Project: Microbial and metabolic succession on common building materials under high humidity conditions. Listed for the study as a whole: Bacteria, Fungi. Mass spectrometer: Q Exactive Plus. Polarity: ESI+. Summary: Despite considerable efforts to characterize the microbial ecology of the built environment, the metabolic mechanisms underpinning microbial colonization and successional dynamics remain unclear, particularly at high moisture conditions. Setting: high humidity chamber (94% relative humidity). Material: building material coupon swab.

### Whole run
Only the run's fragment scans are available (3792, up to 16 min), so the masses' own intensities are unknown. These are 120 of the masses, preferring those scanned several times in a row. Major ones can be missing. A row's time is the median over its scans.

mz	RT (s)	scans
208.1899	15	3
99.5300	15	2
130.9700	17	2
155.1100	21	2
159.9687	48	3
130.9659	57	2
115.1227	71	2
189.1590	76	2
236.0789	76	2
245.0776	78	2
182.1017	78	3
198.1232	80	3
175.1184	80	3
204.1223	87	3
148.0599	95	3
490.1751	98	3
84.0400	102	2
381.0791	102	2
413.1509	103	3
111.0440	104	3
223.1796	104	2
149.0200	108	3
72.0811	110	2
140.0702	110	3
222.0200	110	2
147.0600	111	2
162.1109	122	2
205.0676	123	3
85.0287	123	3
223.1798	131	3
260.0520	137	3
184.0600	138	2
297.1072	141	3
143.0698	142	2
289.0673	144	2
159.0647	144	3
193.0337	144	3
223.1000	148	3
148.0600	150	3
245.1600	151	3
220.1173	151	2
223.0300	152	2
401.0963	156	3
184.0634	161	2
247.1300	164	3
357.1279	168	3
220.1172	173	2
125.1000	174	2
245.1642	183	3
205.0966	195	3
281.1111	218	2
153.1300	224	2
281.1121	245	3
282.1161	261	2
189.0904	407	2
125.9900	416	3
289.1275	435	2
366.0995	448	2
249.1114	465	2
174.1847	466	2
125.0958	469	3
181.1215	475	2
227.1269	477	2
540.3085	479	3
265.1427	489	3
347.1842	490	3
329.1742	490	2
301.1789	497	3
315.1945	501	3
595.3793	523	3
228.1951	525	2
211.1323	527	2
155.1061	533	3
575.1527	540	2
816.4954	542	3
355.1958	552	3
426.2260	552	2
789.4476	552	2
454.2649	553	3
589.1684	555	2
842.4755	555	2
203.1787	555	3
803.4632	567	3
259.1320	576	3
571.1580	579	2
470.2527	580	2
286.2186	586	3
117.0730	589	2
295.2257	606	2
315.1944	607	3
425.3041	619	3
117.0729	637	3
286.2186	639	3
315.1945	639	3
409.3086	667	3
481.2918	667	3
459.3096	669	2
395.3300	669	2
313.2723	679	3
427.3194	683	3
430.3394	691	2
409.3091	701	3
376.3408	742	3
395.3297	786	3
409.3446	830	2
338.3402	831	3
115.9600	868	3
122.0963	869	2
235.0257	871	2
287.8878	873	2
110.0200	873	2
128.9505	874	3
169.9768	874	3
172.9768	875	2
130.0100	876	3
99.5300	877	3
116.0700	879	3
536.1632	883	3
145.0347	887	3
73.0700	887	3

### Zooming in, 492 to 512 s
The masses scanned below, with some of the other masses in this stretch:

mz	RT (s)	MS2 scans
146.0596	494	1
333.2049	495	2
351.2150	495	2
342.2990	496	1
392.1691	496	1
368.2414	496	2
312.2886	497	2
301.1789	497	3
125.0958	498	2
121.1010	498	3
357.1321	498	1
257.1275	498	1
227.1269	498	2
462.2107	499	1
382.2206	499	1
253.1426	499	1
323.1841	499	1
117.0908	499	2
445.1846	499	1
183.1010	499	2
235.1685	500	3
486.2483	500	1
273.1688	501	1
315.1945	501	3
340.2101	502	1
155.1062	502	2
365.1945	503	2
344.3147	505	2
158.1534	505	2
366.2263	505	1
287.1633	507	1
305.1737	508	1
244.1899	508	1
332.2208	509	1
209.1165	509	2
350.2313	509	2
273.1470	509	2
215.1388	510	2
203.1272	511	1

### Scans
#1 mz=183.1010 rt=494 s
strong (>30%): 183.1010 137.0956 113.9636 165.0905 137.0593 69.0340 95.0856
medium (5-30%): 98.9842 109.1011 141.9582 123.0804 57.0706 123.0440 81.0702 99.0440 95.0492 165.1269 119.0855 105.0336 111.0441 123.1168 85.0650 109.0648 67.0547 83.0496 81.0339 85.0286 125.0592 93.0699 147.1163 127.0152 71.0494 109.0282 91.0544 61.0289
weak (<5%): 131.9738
C10H15O3+; most likely C10H14O3 as [M+H]+. No structure assigned.
Peaks: m/z 57.0706 C4H9+ | m/z 61.0289 C2H5O2+ | m/z 67.0547 C5H7+ | m/z 69.0340 C4H5O+ | m/z 71.0494 C4H7O+ | m/z 81.0339 C5H5O+ | m/z 81.0702 C6H9+ | m/z 83.0496 C5H7O+ | m/z 85.0286 C4H5O2+ | m/z 85.0650 C5H9O+ | m/z 91.0544 C7H7+ | m/z 93.0699 C7H9+ | m/z 95.0492 C6H7O+ | m/z 95.0856 C7H11+ | m/z 99.0440 C5H7O2+ | m/z 105.0336 C7H5O+ | m/z 109.0282 C6H5O2+ | m/z 109.0648 C7H9O+ | m/z 109.1011 C8H13+ | m/z 111.0441 C6H7O2+ | m/z 119.0855 C9H11+ | m/z 123.0440 C7H7O2+ | m/z 123.0804 C8H11O+ | m/z 125.0592 C7H9O2+ | m/z 137.0593 C8H9O2+ | m/z 137.0956 C9H13O+ | m/z 165.0905 C10H13O2+ | m/z 183.1010 precursor

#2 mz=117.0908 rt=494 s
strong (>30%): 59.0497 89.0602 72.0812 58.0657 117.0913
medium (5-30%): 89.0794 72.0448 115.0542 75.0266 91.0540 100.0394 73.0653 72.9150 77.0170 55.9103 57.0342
Best ion formula, uncertain: C6H13O2+.

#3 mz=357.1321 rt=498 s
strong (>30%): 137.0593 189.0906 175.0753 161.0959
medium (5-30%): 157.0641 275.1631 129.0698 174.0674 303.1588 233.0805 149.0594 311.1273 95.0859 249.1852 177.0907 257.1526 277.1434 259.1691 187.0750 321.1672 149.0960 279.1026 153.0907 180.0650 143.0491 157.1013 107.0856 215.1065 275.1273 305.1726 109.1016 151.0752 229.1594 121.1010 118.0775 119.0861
Composition C20H21O6+; not identified further.
Peaks: m/z 95.0859 C7H11+ | m/z 107.0856 C8H11+ | m/z 109.1016 C8H13+ | m/z 119.0861 C9H11+ | m/z 121.1010 C9H13+ | m/z 129.0698 C10H9+ | m/z 137.0593 C8H9O2+ | m/z 143.0491 C10H7O+ | m/z 149.0594 C9H9O2+ | m/z 149.0960 C10H13O+ | m/z 151.0752 C9H11O2+ | m/z 153.0907 C9H13O2+ | m/z 157.0641 C11H9O+ | m/z 157.1013 C12H13+ | m/z 161.0959 C11H13O+ | m/z 174.0674 C11H10O2+• | m/z 175.0753 C11H11O2+ | m/z 177.0907 C11H13O2+ | m/z 187.0750 C12H11O2+ | m/z 189.0906 C12H13O2+ | m/z 215.1065 C14H15O2+ | m/z 233.0805 C13H13O4+ | m/z 257.1526 C17H21O2+ | m/z 275.1273 C16H19O4+ | m/z 311.1273 C19H19O4+

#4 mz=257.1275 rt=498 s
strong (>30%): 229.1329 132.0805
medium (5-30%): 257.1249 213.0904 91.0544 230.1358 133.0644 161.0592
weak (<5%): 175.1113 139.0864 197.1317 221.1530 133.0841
Composition C15H17N2O2+; not identified further.
Peaks: m/z 91.0544 C7H7+ | m/z 132.0805 C9H10N+ | m/z 133.0644 C9H9O+ | m/z 161.0592 C10H9O2+ | m/z 175.1113 C12H15O+ | m/z 213.0904 C14H13O2+ | m/z 229.1329 C14H17N2O+

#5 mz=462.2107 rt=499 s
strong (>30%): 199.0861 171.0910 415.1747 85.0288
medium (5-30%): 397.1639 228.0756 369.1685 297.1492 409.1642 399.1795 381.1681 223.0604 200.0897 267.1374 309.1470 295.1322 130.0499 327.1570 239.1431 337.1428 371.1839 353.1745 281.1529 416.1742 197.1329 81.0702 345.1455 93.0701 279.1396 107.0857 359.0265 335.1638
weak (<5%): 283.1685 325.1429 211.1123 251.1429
Best ion formula, uncertain: C24H32NO8+. Likely class: Furopyrans.
Peaks: m/z 81.0702 C6H9+ | m/z 85.0288 C4H5O2+ | m/z 93.0701 C7H9+ | m/z 107.0857 C8H11+ | m/z 197.1329 C15H17+ | m/z 211.1123 C15H15O+ | m/z 223.0604 C11H11O5+ | m/z 239.1431 C17H19O+ | m/z 251.1429 C18H19O+ | m/z 267.1374 C18H19O2+ | m/z 281.1529 C19H21O2+ | m/z 283.1685 C19H23O2+ | m/z 295.1322 C19H19O3+ | m/z 297.1492 C19H21O3+ | m/z 309.1470 C20H21O3+ | m/z 325.1429 C20H21O4+ | m/z 335.1638 C22H23O3+ | m/z 337.1428 C21H21O4+ | m/z 353.1745 C22H25O4+ | m/z 369.1685 C22H25O5+ | m/z 371.1839 C22H27O5+ | m/z 381.1681 C23H25O5+ | m/z 397.1639 C23H25O6+ | m/z 399.1795 C23H27O6+ | m/z 409.1642 C24H25O6+ | m/z 415.1747 C23H27O7+

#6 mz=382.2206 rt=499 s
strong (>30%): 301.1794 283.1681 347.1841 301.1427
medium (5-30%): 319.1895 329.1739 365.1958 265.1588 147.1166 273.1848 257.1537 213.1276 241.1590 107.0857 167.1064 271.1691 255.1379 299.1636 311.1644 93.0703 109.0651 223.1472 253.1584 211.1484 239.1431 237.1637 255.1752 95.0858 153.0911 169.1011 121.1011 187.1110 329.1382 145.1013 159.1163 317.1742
C20H32NO6+; most likely C20H28O6 as [M+NH4]+. No structure assigned.
Peaks: m/z 93.0703 C7H9+ | m/z 95.0858 C7H11+ | m/z 107.0857 C8H11+ | m/z 109.0651 C7H9O+ | m/z 121.1011 C9H13+ | m/z 145.1013 C11H13+ | m/z 147.1166 C11H15+ | m/z 153.0911 C9H13O2+ | m/z 159.1163 C12H15+ | m/z 167.1064 C10H15O2+ | m/z 169.1011 C13H13+ | m/z 187.1110 C13H15O+ | m/z 223.1472 C17H19+ | m/z 237.1637 C18H21+ | m/z 239.1431 C17H19O+ | m/z 241.1590 C17H21O+ | m/z 253.1584 C18H21O+ | m/z 255.1379 C17H19O2+ | m/z 255.1752 C18H23O+ | m/z 257.1537 C17H21O2+ | m/z 265.1588 C19H21O+ | m/z 271.1691 C18H23O2+ | m/z 273.1848 C18H25O2+ | m/z 283.1681 C19H23O2+ | m/z 299.1636 C19H23O3+ | m/z 301.1427 C18H21O4+ | m/z 301.1794 C19H25O3+ | m/z 311.1644 C20H23O3+ | m/z 317.1742 C19H25O4+ | m/z 319.1895 C19H27O4+ | m/z 329.1739 C20H25O4+ | m/z 347.1841 C20H27O5+ | m/z 365.1958 C20H29O6+

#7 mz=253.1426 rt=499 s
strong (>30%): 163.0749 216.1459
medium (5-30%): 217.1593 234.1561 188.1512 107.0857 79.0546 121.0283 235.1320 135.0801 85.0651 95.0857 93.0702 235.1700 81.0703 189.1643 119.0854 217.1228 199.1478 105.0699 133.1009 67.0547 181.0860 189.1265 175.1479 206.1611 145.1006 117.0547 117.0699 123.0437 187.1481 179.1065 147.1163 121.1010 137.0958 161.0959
Composition C14H21O4+; not identified further.
Peaks: m/z 67.0547 C5H7+ | m/z 79.0546 C6H7+ | m/z 81.0703 C6H9+ | m/z 85.0651 C5H9O+ | m/z 93.0702 C7H9+ | m/z 95.0857 C7H11+ | m/z 105.0699 C8H9+ | m/z 107.0857 C8H11+ | m/z 117.0547 C5H9O3+ | m/z 117.0699 C9H9+ | m/z 119.0854 C9H11+ | m/z 121.0283 C7H5O2+ | m/z 121.1010 C9H13+ | m/z 123.0437 C7H7O2+ | m/z 133.1009 C10H13+ | m/z 135.0801 C9H11O+ | m/z 137.0958 C9H13O+ | m/z 145.1006 C11H13+ | m/z 147.1163 C11H15+ | m/z 161.0959 C11H13O+ | m/z 163.0749 C10H11O2+ | m/z 175.1479 C13H19+ | m/z 179.1065 C11H15O2+ | m/z 181.0860 C10H13O3+ | m/z 189.1265 C13H17O+ | m/z 217.1228 C14H17O2+ | m/z 235.1320 C14H19O3+
Structure candidates for C14H20O4 [M+H]+, most likely first: Talaperoxide d, CC1(C)CCC(=O)C2(C)OOC3CC12CCC3=O 0.09 | 9,9-dimethyl-8-(3-oxobutyl)-2-oxaspiro[4.4]nonane-1,7-dione, CC(=O)CCC1C(=O)CC2(CCOC2=O)C1(C)C 0.03 | other 0.88

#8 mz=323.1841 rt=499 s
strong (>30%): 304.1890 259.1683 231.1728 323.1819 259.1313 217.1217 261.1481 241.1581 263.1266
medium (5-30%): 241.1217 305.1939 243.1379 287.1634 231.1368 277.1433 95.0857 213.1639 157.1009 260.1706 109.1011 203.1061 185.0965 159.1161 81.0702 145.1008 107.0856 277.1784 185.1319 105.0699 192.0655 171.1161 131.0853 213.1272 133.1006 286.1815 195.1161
C18H27O5+; most likely C18H26O5 as [M+H]+. No structure assigned.
Peaks: m/z 81.0702 C6H9+ | m/z 95.0857 C7H11+ | m/z 105.0699 C8H9+ | m/z 107.0856 C8H11+ | m/z 109.1011 C8H13+ | m/z 131.0853 C10H11+ | m/z 133.1006 C10H13+ | m/z 145.1008 C11H13+ | m/z 157.1009 C12H13+ | m/z 159.1161 C12H15+ | m/z 171.1161 C13H15+ | m/z 185.1319 C14H17+ | m/z 195.1161 C15H15+ | m/z 203.1061 C13H15O2+ | m/z 213.1272 C15H17O+ | m/z 213.1639 C16H21+ | m/z 217.1217 C14H17O2+ | m/z 231.1368 C15H19O2+ | m/z 241.1217 C16H17O2+ | m/z 241.1581 C17H21O+ | m/z 243.1379 C16H19O2+ | m/z 259.1683 C17H23O2+ | m/z 261.1481 C16H21O3+ | m/z 263.1266 C15H19O4+ | m/z 277.1433 C16H21O4+ | m/z 287.1634 C18H23O3+ | m/z 323.1819 precursor

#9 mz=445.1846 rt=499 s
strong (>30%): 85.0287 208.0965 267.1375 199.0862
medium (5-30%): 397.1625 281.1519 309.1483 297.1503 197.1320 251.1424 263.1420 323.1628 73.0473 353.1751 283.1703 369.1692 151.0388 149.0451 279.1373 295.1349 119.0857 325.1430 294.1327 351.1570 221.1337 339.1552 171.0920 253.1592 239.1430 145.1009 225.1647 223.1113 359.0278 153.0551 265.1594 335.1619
Likely Purpurogenolide E, CC1OC2OC(=O)C3(C)CC4=C(CO)C5=C(CC(=O)C4(C)C(C1=O)C23)C(C)(C)OC(=O)C5 (C24H28O8, [M+H]+).
Peaks: m/z 85.0287 C4H5O2+ | m/z 119.0857 C9H11+ | m/z 145.1009 C11H13+ | m/z 149.0451 C5H9O5+ | m/z 151.0388 C8H7O3+ | m/z 153.0551 C8H9O3+ | m/z 197.1320 C15H17+ | m/z 223.1113 C16H15O+ | m/z 239.1430 C17H19O+ | m/z 251.1424 C18H19O+ | m/z 253.1592 C18H21O+ | m/z 263.1420 C19H19O+ | m/z 265.1594 C19H21O+ | m/z 267.1375 C18H19O2+ | m/z 279.1373 C19H19O2+ | m/z 309.1483 C20H21O3+ | m/z 323.1628 C21H23O3+ | m/z 325.1430 C20H21O4+ | m/z 353.1751 C22H25O4+ | m/z 369.1692 C22H25O5+
Structure candidates for C24H28O8 [M+H]+, most likely first: Purpurogenolide E, CC1OC2OC(=O)C3(C)CC4=C(CO)C5=C(CC(=O)C4(C)C(C1=O)C23)C(C)(C)OC(=O)C5 0.83 | other 0.17

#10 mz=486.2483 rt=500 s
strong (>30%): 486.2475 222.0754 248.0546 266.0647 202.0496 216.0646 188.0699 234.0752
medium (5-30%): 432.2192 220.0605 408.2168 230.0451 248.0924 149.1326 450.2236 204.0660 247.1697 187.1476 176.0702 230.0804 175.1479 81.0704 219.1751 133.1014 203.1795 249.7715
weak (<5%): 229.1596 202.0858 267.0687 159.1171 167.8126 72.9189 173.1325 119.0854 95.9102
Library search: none. Ranked ion formulas (unconfirmed): C27H36NO7+ 0.21. Mass differences fit 3 H2O to 432.2192. Small ions: 159.1171 C12H15+, 149.1326 C11H17+, 133.1014 C10H13+, 81.0704 C6H9+.

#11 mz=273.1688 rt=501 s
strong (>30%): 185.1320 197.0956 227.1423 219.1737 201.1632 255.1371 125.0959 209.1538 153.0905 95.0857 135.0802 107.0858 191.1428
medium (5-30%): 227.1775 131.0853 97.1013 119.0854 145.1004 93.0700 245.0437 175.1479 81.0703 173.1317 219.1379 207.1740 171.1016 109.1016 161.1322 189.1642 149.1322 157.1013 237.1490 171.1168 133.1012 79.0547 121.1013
C14H25O5+; most likely C14H24O5 as [M+H]+. No structure assigned.
Peaks: m/z 79.0547 C6H7+ | m/z 81.0703 C6H9+ | m/z 93.0700 C7H9+ | m/z 95.0857 C7H11+ | m/z 97.1013 C7H13+ | m/z 107.0858 C8H11+ | m/z 109.1016 C8H13+ | m/z 119.0854 C9H11+ | m/z 121.1013 C9H13+ | m/z 125.0959 C8H13O+ | m/z 131.0853 C10H11+ | m/z 133.1012 C10H13+ | m/z 135.0802 C9H11O+ | m/z 145.1004 C11H13+ | m/z 149.1322 C11H17+ | m/z 153.0905 C9H13O2+ | m/z 157.1013 C12H13+ | m/z 161.1322 C12H17+ | m/z 171.1016 C9H15O3+ | m/z 171.1168 C13H15+ | m/z 173.1317 C13H17+ | m/z 175.1479 C13H19+ | m/z 191.1428 C13H19O+ | m/z 209.1538 C13H21O2+ | m/z 219.1379 C14H19O2+ | m/z 237.1490 C14H21O3+
Structure candidates for C14H24O5 [M+H]+, most likely first: O=C(O)CCCCCCCC(=O)CCCCC(=O)O (in silico) 0.13 | other 0.87

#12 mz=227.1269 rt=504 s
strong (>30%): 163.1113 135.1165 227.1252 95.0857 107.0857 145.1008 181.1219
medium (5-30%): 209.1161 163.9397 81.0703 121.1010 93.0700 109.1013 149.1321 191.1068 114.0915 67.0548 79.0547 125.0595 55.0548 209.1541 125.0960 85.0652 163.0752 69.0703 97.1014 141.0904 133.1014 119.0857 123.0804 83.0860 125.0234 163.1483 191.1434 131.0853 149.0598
Composition C12H19O4+; not identified further.
Peaks: m/z 55.0548 C4H7+ | m/z 67.0548 C5H7+ | m/z 69.0703 C5H9+ | m/z 79.0547 C6H7+ | m/z 81.0703 C6H9+ | m/z 83.0860 C6H11+ | m/z 85.0652 C5H9O+ | m/z 93.0700 C7H9+ | m/z 95.0857 C7H11+ | m/z 97.1014 C7H13+ | m/z 107.0857 C8H11+ | m/z 109.1013 C8H13+ | m/z 119.0857 C9H11+ | m/z 121.1010 C9H13+ | m/z 123.0804 C8H11O+ | m/z 125.0234 C6H5O3+ | m/z 125.0595 C7H9O2+ | m/z 125.0960 C8H13O+ | m/z 131.0853 C10H11+ | m/z 133.1014 C10H13+ | m/z 135.1165 C10H15+ | m/z 141.0904 C8H13O2+ | m/z 145.1008 C11H13+ | m/z 149.0598 C9H9O2+ | m/z 149.1321 C11H17+ | m/z 163.0752 C10H11O2+ | m/z 163.1113 C11H15O+ | m/z 181.1219 C11H17O2+ | m/z 191.1068 C12H15O2+ | m/z 209.1161 C12H17O3+ | m/z 227.1252 precursor

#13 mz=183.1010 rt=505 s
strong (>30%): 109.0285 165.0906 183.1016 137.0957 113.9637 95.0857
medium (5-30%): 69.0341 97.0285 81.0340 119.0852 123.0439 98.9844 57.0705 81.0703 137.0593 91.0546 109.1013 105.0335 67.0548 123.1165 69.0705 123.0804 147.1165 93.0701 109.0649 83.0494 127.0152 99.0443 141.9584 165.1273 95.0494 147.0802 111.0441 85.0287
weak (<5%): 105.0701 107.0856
C10H15O3+; most likely C10H14O3 as [M+H]+. No structure assigned.
Peaks: m/z 57.0705 C4H9+ | m/z 67.0548 C5H7+ | m/z 69.0341 C4H5O+ | m/z 69.0705 C5H9+ | m/z 81.0340 C5H5O+ | m/z 81.0703 C6H9+ | m/z 83.0494 C5H7O+ | m/z 85.0287 C4H5O2+ | m/z 91.0546 C7H7+ | m/z 93.0701 C7H9+ | m/z 95.0494 C6H7O+ | m/z 95.0857 C7H11+ | m/z 97.0285 C5H5O2+ | m/z 99.0443 C5H7O2+ | m/z 105.0335 C7H5O+ | m/z 109.0285 C6H5O2+ | m/z 109.0649 C7H9O+ | m/z 109.1013 C8H13+ | m/z 111.0441 C6H7O2+ | m/z 119.0852 C9H11+ | m/z 123.0439 C7H7O2+ | m/z 123.0804 C8H11O+ | m/z 137.0593 C8H9O2+ | m/z 137.0957 C9H13O+ | m/z 147.0802 C10H11O+ | m/z 165.0906 C10H13O2+ | m/z 183.1016 precursor
Structure candidates for C10H14O3 [M+H]+, most likely first: Irpexlacte C, CCCCC(O)c1ccc(C=O)o1 0.33 | Salinilactone A, CCCCC(=O)C12CC1COC2=O 0.05 | 6-(1-hydroxypentyl)pyran-2-one, CCCCC(O)c1cccc(=O)o1 0.04 | 5-(2-hydroxy-4-methylpentylidene)furan-2-one, CC(C)CC(O)C=C1C=CC(=O)O1 0.03 | other 0.55

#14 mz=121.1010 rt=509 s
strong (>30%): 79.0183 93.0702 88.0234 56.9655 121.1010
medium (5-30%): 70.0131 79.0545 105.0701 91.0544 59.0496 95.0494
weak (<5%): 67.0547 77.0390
Composition C9H13+; not identified further. This scan alone may not settle the call. Much of the strong signal is not assigned to this ion.

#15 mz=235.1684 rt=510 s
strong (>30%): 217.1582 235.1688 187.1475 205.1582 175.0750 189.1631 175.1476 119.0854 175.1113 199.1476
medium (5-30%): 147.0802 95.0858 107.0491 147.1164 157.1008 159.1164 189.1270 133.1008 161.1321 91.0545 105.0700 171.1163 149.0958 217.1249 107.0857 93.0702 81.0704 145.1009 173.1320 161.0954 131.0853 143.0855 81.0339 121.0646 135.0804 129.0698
Composition C15H23O2+; not identified further.
Peaks: m/z 81.0339 C5H5O+ | m/z 81.0704 C6H9+ | m/z 91.0545 C7H7+ | m/z 93.0702 C7H9+ | m/z 95.0858 C7H11+ | m/z 105.0700 C8H9+ | m/z 107.0491 C7H7O+ | m/z 107.0857 C8H11+ | m/z 119.0854 C9H11+ | m/z 121.0646 C8H9O+ | m/z 129.0698 C10H9+ | m/z 131.0853 C10H11+ | m/z 133.1008 C10H13+ | m/z 135.0804 C9H11O+ | m/z 145.1009 C11H13+ | m/z 147.0802 C10H11O+ | m/z 147.1164 C11H15+ | m/z 149.0958 C10H13O+ | m/z 157.1008 C12H13+ | m/z 159.1164 C12H15+ | m/z 161.0954 C11H13O+ | m/z 161.1321 C12H17+ | m/z 171.1163 C13H15+ | m/z 173.1320 C13H17+ | m/z 175.1113 C12H15O+ | m/z 175.1476 C13H19+ | m/z 187.1475 C14H19+ | m/z 189.1270 C13H17O+ | m/z 189.1631 C14H21+ | m/z 199.1476 C15H19+ | m/z 205.1582 C14H21O+ | m/z 217.1582 C15H21O+ | m/z 235.1688 precursor

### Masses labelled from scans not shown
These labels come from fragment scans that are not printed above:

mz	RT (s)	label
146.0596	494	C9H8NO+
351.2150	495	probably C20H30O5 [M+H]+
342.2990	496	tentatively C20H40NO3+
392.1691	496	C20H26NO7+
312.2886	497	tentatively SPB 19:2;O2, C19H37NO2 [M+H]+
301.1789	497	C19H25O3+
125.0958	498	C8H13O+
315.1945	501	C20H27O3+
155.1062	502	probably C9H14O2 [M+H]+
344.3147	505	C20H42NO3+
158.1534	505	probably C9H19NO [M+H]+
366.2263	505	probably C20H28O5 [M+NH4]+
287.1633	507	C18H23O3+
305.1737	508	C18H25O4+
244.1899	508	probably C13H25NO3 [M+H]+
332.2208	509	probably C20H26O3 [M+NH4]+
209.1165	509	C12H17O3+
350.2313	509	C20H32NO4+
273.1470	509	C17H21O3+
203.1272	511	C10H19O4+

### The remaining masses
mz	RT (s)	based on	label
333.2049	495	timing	probably [M+H-H2O]+ of the molecule that gives 351.2150 (C20H30O5)
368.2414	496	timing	probably [M+NH4]+ of the molecule that gives 351.2150 (C20H30O5)
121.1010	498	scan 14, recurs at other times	probably C9H13+ (the spectrum may be mixed) (perhaps background, or a peak's tail)
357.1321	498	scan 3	C20H21O6+
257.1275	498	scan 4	C15H17N2O2+
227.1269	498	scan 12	C12H19O4+
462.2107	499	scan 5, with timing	probably [M+NH4]+ of the molecule that gives 445.1846 (likely Purpurogenolide E)
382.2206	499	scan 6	probably C20H28O6 [M+NH4]+
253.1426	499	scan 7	C14H21O4+
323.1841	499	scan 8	probably C18H26O5 [M+H]+
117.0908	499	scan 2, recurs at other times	tentatively C6H13O2+ (perhaps background, or a peak's tail)
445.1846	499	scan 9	likely Purpurogenolide E, C24H28O8 [M+H]+
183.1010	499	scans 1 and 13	probably C10H14O3 [M+H]+
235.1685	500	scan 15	C15H23O2+
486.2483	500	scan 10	unknown
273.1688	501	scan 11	probably C14H24O5 [M+H]+
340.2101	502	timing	probably [M+NH4]+ of the molecule that gives 323.1841 (C18H26O5)
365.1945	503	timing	probably [M+H]+ of the molecule that gives 382.2206 (C20H28O6)
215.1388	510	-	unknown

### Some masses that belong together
- At 495 s, 3 masses probably come from one molecule, C20H30O5: 351.2150 [M+H]+, 368.2414 [M+NH4]+ and 333.2049 [M+H-H2O]+.
- At 499 s, 2 masses probably come from one molecule, C20H28O6: 382.2206 [M+NH4]+ and 365.1945 [M+H]+.
- At 499 s, 2 masses probably come from one molecule, C18H26O5: 323.1841 [M+H]+ and 340.2101 [M+NH4]+.
- At 499 s, 2 masses probably come from one molecule, likely Purpurogenolide E (C24H28O8): 445.1846 [M+H]+ and 462.2107 [M+NH4]+.